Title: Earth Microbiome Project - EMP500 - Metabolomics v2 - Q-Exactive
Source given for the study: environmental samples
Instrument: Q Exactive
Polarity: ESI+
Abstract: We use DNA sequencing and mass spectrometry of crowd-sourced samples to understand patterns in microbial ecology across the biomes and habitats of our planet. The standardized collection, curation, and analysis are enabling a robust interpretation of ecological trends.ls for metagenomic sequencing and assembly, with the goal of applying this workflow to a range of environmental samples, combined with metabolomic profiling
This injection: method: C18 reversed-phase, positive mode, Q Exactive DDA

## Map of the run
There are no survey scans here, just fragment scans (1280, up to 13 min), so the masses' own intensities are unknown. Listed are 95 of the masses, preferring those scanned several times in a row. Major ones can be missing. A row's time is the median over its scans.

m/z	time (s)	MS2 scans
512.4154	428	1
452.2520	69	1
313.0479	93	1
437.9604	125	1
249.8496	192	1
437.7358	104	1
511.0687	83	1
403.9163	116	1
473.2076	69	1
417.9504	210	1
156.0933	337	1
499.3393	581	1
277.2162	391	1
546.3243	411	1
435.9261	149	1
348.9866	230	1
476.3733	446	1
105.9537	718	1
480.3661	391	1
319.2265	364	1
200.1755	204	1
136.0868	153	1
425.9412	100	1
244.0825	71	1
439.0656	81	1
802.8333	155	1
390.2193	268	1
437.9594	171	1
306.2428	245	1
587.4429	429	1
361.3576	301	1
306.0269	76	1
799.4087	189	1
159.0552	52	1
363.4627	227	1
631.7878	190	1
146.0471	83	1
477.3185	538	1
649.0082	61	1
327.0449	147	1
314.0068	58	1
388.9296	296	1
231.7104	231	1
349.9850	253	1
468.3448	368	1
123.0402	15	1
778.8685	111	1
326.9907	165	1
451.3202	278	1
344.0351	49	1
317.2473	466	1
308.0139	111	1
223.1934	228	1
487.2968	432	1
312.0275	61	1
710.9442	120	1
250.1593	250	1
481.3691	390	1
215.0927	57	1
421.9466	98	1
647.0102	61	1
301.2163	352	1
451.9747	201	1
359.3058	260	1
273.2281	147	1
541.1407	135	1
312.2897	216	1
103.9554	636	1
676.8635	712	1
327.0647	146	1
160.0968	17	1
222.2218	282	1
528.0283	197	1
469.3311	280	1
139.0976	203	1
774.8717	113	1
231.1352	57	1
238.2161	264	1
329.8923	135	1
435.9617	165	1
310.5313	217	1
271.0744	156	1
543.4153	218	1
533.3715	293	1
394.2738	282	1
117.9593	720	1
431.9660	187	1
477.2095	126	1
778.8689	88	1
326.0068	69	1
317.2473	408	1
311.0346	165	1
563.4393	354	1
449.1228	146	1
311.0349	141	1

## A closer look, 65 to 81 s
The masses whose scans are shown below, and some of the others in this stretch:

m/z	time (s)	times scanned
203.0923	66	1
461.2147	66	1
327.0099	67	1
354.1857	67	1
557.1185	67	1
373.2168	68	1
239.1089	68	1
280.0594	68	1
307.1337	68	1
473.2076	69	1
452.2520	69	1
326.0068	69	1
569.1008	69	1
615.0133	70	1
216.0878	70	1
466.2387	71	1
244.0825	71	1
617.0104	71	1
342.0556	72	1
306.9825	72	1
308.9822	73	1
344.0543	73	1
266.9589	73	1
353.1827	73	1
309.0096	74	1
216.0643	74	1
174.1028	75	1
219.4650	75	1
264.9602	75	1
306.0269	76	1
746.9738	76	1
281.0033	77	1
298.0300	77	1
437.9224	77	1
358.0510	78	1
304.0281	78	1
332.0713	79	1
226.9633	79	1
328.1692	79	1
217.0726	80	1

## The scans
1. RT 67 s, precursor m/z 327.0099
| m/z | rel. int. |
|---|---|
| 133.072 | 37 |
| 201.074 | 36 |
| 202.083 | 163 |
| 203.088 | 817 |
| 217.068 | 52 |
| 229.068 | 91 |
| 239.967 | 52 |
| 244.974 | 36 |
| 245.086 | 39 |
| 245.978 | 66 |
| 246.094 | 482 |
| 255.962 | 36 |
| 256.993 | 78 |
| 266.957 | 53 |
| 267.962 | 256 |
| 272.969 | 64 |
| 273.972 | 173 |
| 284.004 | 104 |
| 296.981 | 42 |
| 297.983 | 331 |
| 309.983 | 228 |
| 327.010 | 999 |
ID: Losses from the precursor: NH3 to 309.983, HNCO to 284.004. No confident formula. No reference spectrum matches.

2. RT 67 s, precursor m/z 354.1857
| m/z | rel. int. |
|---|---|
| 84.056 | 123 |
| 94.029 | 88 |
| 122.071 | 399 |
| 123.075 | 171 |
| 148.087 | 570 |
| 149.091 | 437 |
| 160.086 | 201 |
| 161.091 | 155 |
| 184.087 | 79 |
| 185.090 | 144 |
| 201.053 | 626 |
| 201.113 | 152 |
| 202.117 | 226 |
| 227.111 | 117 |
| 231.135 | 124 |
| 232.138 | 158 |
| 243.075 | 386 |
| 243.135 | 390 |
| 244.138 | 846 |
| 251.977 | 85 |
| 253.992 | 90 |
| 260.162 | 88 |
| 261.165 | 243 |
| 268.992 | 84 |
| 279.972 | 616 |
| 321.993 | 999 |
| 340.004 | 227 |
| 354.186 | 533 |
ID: By mass alone: 160.086 C9H10N3+, 148.087 C8H10N3+, 122.071 C6H8N3+, 94.029 C5H4NO+, 84.056 C3H6N3+. No confident formula. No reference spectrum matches.

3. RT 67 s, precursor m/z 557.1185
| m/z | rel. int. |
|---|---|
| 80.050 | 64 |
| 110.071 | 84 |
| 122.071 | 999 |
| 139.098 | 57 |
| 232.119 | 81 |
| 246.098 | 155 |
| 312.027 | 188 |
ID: By mass alone: 139.098 C6H11N4+, 122.071 C6H8N3+, 110.071 C5H8N3+, 80.050 C5H6N+. No confident formula. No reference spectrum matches.

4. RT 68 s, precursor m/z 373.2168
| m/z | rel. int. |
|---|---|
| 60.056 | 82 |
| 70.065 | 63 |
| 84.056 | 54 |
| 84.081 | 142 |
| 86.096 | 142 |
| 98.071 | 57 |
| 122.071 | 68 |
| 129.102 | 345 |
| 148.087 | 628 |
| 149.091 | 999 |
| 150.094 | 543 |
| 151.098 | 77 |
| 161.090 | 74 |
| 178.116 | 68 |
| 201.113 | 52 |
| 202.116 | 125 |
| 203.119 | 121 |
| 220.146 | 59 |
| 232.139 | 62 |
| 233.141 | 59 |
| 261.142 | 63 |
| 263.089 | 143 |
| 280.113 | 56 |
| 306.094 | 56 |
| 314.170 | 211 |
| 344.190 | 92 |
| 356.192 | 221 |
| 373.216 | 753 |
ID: By mass alone: 148.087 C8H10N3+, 129.102 C6H13N2O+, 122.071 C6H8N3+, 98.071 C4H8N3+, 86.096 C5H12N+, 84.081 C5H10N+, 84.056 C3H6N3+, 70.065 C4H8N+. No confident formula. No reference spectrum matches.

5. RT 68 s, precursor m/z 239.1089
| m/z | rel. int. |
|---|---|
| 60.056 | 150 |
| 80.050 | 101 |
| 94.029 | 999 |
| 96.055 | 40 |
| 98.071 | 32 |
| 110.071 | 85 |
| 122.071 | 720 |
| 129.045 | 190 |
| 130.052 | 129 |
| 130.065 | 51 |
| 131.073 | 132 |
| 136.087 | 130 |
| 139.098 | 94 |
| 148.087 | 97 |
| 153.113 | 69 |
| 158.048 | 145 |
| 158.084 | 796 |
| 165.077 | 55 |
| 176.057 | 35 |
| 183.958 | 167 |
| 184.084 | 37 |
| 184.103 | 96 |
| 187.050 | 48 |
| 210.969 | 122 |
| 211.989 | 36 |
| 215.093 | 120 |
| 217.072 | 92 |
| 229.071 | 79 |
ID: By mass alone: 153.113 C7H13N4+, 148.087 C8H10N3+, 139.098 C6H11N4+, 136.087 C7H10N3+, 122.071 C6H8N3+, 110.071 C5H8N3+. No confident formula. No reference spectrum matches.

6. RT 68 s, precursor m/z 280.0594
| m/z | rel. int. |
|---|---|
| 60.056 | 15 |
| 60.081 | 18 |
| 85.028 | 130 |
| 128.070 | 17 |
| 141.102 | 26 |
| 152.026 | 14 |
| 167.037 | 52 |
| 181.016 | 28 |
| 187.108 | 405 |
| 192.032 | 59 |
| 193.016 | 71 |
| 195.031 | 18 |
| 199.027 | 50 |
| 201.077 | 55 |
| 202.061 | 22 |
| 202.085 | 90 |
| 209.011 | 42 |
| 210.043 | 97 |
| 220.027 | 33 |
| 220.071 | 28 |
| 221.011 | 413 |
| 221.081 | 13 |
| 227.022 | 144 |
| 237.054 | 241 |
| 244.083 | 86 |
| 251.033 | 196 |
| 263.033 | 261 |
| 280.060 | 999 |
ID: C11H11ClN5O2+; most likely C11H10ClN5O2 as [M+H]+. No structure assigned.
Assigned peaks: 85.028 C4H5O2+; 167.037 C8H8ClN2+; 181.016 C8H6ClN2O+ (C3H5N3O lost); 192.032 C9H7ClN3+ (C2H4N2O2 lost); 193.016 C9H6ClN2O+ (C2H5N3O lost); 195.031 C9H8ClN2O+ (C2H3N3O lost); 199.027 C8H8ClN2O2+ (C3H3N3 lost); 201.077 C10H9N4O+ (CH2ClNO lost); 202.061 C10H8N3O2+ (CH3ClN2 lost); 202.085 C10H10N4O+•; 209.011 C9H6ClN2O2+ (C2H5N3 lost); 210.043 C9H9ClN3O+ (C2H2N2O lost); 220.027 C10H7ClN3O+ (CH4N2O lost); 221.011 C10H6ClN2O2+ (CH5N3 lost); 237.054 C10H10ClN4O+ (HNCO lost); 244.083 C11H10N5O2+ (HCl lost); 251.033 C10H8ClN4O2+ (CH3N lost); 263.033 C11H8ClN4O2+ (NH3 lost); 280.060 C11H11ClN5O2+ (precursor)

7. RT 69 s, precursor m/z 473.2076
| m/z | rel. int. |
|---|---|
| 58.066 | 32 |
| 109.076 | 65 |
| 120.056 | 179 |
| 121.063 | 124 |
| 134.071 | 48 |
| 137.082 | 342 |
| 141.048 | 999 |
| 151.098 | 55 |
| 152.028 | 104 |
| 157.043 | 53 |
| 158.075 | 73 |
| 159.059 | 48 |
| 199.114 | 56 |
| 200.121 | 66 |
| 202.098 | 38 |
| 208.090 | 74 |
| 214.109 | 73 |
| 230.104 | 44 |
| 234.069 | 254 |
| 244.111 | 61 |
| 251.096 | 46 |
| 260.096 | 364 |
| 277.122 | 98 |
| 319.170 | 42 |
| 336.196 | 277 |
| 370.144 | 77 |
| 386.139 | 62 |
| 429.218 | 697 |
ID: Losses from the precursor: CO2 to 429.218. By mass alone: 151.098 C7H11N4+, 137.082 C6H9N4+, 120.056 C6H6N3+, 109.076 C6H9N2+. No confident formula. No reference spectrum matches.

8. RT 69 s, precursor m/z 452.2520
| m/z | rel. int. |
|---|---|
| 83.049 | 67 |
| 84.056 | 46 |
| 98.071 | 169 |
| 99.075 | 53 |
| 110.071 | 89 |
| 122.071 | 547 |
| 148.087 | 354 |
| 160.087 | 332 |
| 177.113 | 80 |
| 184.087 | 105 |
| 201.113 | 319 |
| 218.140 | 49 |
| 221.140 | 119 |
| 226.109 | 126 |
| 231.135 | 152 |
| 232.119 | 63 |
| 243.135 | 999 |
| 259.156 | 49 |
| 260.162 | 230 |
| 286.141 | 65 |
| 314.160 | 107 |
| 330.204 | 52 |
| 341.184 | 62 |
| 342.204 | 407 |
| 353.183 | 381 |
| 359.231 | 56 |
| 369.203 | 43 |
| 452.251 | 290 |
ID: By mass alone: 160.087 C9H10N3+, 148.087 C8H10N3+, 122.071 C6H8N3+, 110.071 C5H8N3+, 98.071 C4H8N3+, 83.049 C5H7O+. No confident formula. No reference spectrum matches.

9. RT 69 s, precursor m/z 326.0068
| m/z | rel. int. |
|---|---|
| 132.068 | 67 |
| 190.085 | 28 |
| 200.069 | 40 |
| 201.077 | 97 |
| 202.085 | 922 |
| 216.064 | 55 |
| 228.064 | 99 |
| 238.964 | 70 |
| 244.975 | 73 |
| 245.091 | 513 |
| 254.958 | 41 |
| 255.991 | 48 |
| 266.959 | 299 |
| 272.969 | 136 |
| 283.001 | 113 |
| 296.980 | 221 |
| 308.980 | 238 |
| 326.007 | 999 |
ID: Losses from the precursor: NH3 to 308.980, HNCO to 283.001. No confident formula. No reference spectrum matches.

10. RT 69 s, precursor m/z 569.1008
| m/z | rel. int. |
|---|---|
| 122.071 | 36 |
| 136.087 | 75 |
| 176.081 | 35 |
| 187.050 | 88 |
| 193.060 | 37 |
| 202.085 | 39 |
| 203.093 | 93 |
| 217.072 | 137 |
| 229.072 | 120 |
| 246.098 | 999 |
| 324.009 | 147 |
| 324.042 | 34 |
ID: By mass alone: 136.087 C7H10N3+. Candidate ion formulas, none certain: C16H28N4NaO13P2+ 0.13. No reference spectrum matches.

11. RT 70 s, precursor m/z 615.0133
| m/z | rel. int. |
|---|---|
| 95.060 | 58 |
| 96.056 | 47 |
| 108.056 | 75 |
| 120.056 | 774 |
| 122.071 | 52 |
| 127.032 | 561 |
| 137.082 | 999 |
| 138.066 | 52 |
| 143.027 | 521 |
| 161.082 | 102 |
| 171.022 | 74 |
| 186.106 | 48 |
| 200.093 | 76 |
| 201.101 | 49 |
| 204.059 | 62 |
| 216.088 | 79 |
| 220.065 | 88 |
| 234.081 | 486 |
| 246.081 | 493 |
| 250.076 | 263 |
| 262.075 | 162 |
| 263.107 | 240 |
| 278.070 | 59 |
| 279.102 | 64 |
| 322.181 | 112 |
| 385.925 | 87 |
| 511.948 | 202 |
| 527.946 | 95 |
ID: By mass alone: 161.082 C8H9N4+, 138.066 C6H8N3O+, 137.082 C6H9N4+, 122.071 C6H8N3+, 120.056 C6H6N3+, 108.056 C5H6N3+, 95.060 C5H7N2+. No confident formula. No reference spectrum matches.

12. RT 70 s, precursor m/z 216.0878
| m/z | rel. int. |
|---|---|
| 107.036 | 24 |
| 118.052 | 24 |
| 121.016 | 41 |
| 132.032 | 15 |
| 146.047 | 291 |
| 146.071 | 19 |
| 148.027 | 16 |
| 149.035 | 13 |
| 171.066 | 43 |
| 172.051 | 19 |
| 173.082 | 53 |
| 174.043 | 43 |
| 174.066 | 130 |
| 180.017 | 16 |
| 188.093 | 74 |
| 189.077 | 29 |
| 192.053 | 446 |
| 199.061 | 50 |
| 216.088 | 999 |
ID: C10H10N5O+; most likely C10H9N5O as [M+H]+. No structure assigned.
Assigned peaks: 146.047 C8H6N2O+•; 146.071 C8H8N3+ (C2H2N2O lost); 171.066 C9H7N4+ (CH3NO lost); 172.051 C9H6N3O+ (CH4N2 lost); 173.082 C9H9N4+ (HNCO lost); 174.066 C9H8N3O+ (CH2N2 lost); 188.093 C9H10N5+ (CO lost); 189.077 C9H9N4O+ (HCN lost); 199.061 C10H7N4O+ (NH3 lost); 216.088 C10H10N5O+ (precursor)
Candidates for C10H9N5O [M+H]+, with the chance of each: 30% Cc1nc2cc3nc(N)[nH]c(=O)c3cc2[nH]1; 70% other

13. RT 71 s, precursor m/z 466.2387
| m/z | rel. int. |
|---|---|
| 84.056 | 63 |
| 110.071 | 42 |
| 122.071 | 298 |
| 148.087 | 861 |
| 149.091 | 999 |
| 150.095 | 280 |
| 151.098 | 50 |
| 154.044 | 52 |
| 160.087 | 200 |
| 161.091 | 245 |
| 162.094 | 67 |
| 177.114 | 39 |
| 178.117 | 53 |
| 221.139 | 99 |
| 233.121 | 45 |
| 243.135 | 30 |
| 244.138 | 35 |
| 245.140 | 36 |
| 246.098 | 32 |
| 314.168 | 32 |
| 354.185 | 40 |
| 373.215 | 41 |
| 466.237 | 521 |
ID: By mass alone: 160.087 C9H10N3+, 148.087 C8H10N3+, 122.071 C6H8N3+, 84.056 C3H6N3+. No confident formula. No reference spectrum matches.

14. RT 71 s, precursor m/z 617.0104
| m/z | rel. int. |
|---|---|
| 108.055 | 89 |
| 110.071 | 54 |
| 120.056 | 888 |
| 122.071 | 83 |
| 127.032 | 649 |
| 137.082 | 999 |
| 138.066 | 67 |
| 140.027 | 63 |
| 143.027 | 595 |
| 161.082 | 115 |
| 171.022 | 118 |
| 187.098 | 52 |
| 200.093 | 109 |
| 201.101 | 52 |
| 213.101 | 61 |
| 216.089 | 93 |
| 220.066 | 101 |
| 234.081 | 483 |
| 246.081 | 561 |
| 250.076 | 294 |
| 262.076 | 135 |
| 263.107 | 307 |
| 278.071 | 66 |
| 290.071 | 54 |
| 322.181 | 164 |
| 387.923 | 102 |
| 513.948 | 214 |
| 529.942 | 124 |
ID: By mass alone: 161.082 C8H9N4+, 138.066 C6H8N3O+, 137.082 C6H9N4+, 122.071 C6H8N3+, 120.056 C6H6N3+, 110.071 C5H8N3+, 108.055 C5H6N3+. No confident formula. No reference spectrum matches.

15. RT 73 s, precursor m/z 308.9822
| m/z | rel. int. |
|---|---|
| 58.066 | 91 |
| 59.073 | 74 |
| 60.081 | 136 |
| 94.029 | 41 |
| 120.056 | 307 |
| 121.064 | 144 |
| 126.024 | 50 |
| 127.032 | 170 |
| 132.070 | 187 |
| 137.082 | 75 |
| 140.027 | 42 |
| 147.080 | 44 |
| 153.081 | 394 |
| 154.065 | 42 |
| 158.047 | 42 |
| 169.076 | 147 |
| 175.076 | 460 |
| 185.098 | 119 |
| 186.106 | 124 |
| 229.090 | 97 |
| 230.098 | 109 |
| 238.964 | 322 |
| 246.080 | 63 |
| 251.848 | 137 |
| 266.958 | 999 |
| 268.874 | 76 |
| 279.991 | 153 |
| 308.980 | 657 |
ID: By mass alone: 60.081 C3H10N+, 58.066 C3H8N+. No confident formula. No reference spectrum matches.

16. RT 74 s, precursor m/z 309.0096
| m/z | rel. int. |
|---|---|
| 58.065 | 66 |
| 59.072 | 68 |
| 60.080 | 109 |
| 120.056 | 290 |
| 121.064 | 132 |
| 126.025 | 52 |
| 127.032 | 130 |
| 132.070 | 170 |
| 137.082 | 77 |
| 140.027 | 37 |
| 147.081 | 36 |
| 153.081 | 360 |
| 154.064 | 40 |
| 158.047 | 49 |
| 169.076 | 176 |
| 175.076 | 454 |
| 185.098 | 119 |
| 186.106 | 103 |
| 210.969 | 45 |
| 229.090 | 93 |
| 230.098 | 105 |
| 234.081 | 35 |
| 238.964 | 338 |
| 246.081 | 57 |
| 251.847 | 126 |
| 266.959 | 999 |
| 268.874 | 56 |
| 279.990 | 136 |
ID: By mass alone: 60.080 C3H10N+, 58.065 C3H8N+. No confident formula. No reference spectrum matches.

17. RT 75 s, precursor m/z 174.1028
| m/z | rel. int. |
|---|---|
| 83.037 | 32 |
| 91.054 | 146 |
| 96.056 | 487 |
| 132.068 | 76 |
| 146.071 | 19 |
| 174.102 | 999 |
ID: C10H12N3+; most likely C10H11N3 as [M+H]+. No structure assigned.
Assigned peaks: 91.054 C7H7+ (C3H5N3 lost); 96.056 C4H6N3+ (C6H6 lost); 132.068 C8H8N2+•; 174.102 C10H12N3+ (precursor)
Candidates for C10H11N3 [M+H]+, with the chance of each: 28% 5-benzyl-1H-imidazol-2-amine, Nc1ncc(Cc2ccccc2)[nH]1; 4% 5-benzyl-1H-pyrazol-3-amine, Nc1cc(Cc2ccccc2)[nH]n1; 68% other

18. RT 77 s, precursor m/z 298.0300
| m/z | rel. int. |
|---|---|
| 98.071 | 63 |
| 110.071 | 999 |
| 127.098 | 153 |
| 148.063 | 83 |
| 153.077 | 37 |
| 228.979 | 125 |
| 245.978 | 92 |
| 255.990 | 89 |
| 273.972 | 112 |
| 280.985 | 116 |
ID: C10H13BrN5O+; most likely C10H12BrN5O as [M+H]+. No structure assigned.
Assigned peaks: 98.071 C4H8N3+; 110.071 C5H8N3+; 127.098 C5H11N4+

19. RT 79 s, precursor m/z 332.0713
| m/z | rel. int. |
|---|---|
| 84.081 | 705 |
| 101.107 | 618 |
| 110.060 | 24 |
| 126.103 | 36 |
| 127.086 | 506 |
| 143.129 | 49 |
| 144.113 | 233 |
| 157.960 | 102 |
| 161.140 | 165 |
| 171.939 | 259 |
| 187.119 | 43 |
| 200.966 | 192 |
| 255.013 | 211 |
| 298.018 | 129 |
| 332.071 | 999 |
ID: C11H19BrN5O2+; most likely C11H18BrN5O2 as [M+H]+. No structure assigned. Class: Carboxylic acids and derivatives.
Assigned peaks: 84.081 C5H10N+; 101.107 C5H13N2+; 126.103 C6H12N3+; 127.086 C6H11N2O+; 143.129 C6H15N4+; 144.113 C6H14N3O+; 157.960 C5H5BrN+; 161.140 C6H17N4O+; 171.939 C5H3BrNO+; 187.119 C7H15N4O2+; 200.966 C6H6BrN2O+; 255.013 C10H12BrN2O+ (CH7N3O lost); 332.071 C11H19BrN5O2+ (precursor)

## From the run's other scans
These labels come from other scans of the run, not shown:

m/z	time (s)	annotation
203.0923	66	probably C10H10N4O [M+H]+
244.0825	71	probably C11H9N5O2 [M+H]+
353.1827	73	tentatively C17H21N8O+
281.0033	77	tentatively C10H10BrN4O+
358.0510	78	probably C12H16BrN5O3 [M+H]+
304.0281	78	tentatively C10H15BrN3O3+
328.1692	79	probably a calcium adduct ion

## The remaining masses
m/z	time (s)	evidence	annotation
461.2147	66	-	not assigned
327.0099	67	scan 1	not assigned
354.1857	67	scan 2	not assigned
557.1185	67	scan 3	not assigned
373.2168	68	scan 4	not assigned
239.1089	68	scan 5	not assigned
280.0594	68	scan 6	probably C11H10ClN5O2 [M+H]+
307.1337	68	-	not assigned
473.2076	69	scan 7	not assigned
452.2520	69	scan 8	not assigned
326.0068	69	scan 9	not assigned
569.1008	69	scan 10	not assigned
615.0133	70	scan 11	not assigned
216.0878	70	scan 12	probably C10H9N5O [M+H]+
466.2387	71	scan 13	not assigned
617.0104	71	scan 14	not assigned
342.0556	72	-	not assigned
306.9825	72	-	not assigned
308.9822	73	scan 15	not assigned
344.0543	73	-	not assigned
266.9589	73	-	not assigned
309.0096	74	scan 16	not assigned
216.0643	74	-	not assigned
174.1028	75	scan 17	probably C10H11N3 [M+H]+
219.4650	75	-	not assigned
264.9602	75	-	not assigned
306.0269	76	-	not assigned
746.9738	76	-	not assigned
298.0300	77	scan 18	probably C10H12BrN5O [M+H]+
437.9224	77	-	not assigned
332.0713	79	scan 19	probably C11H18BrN5O2 [M+H]+
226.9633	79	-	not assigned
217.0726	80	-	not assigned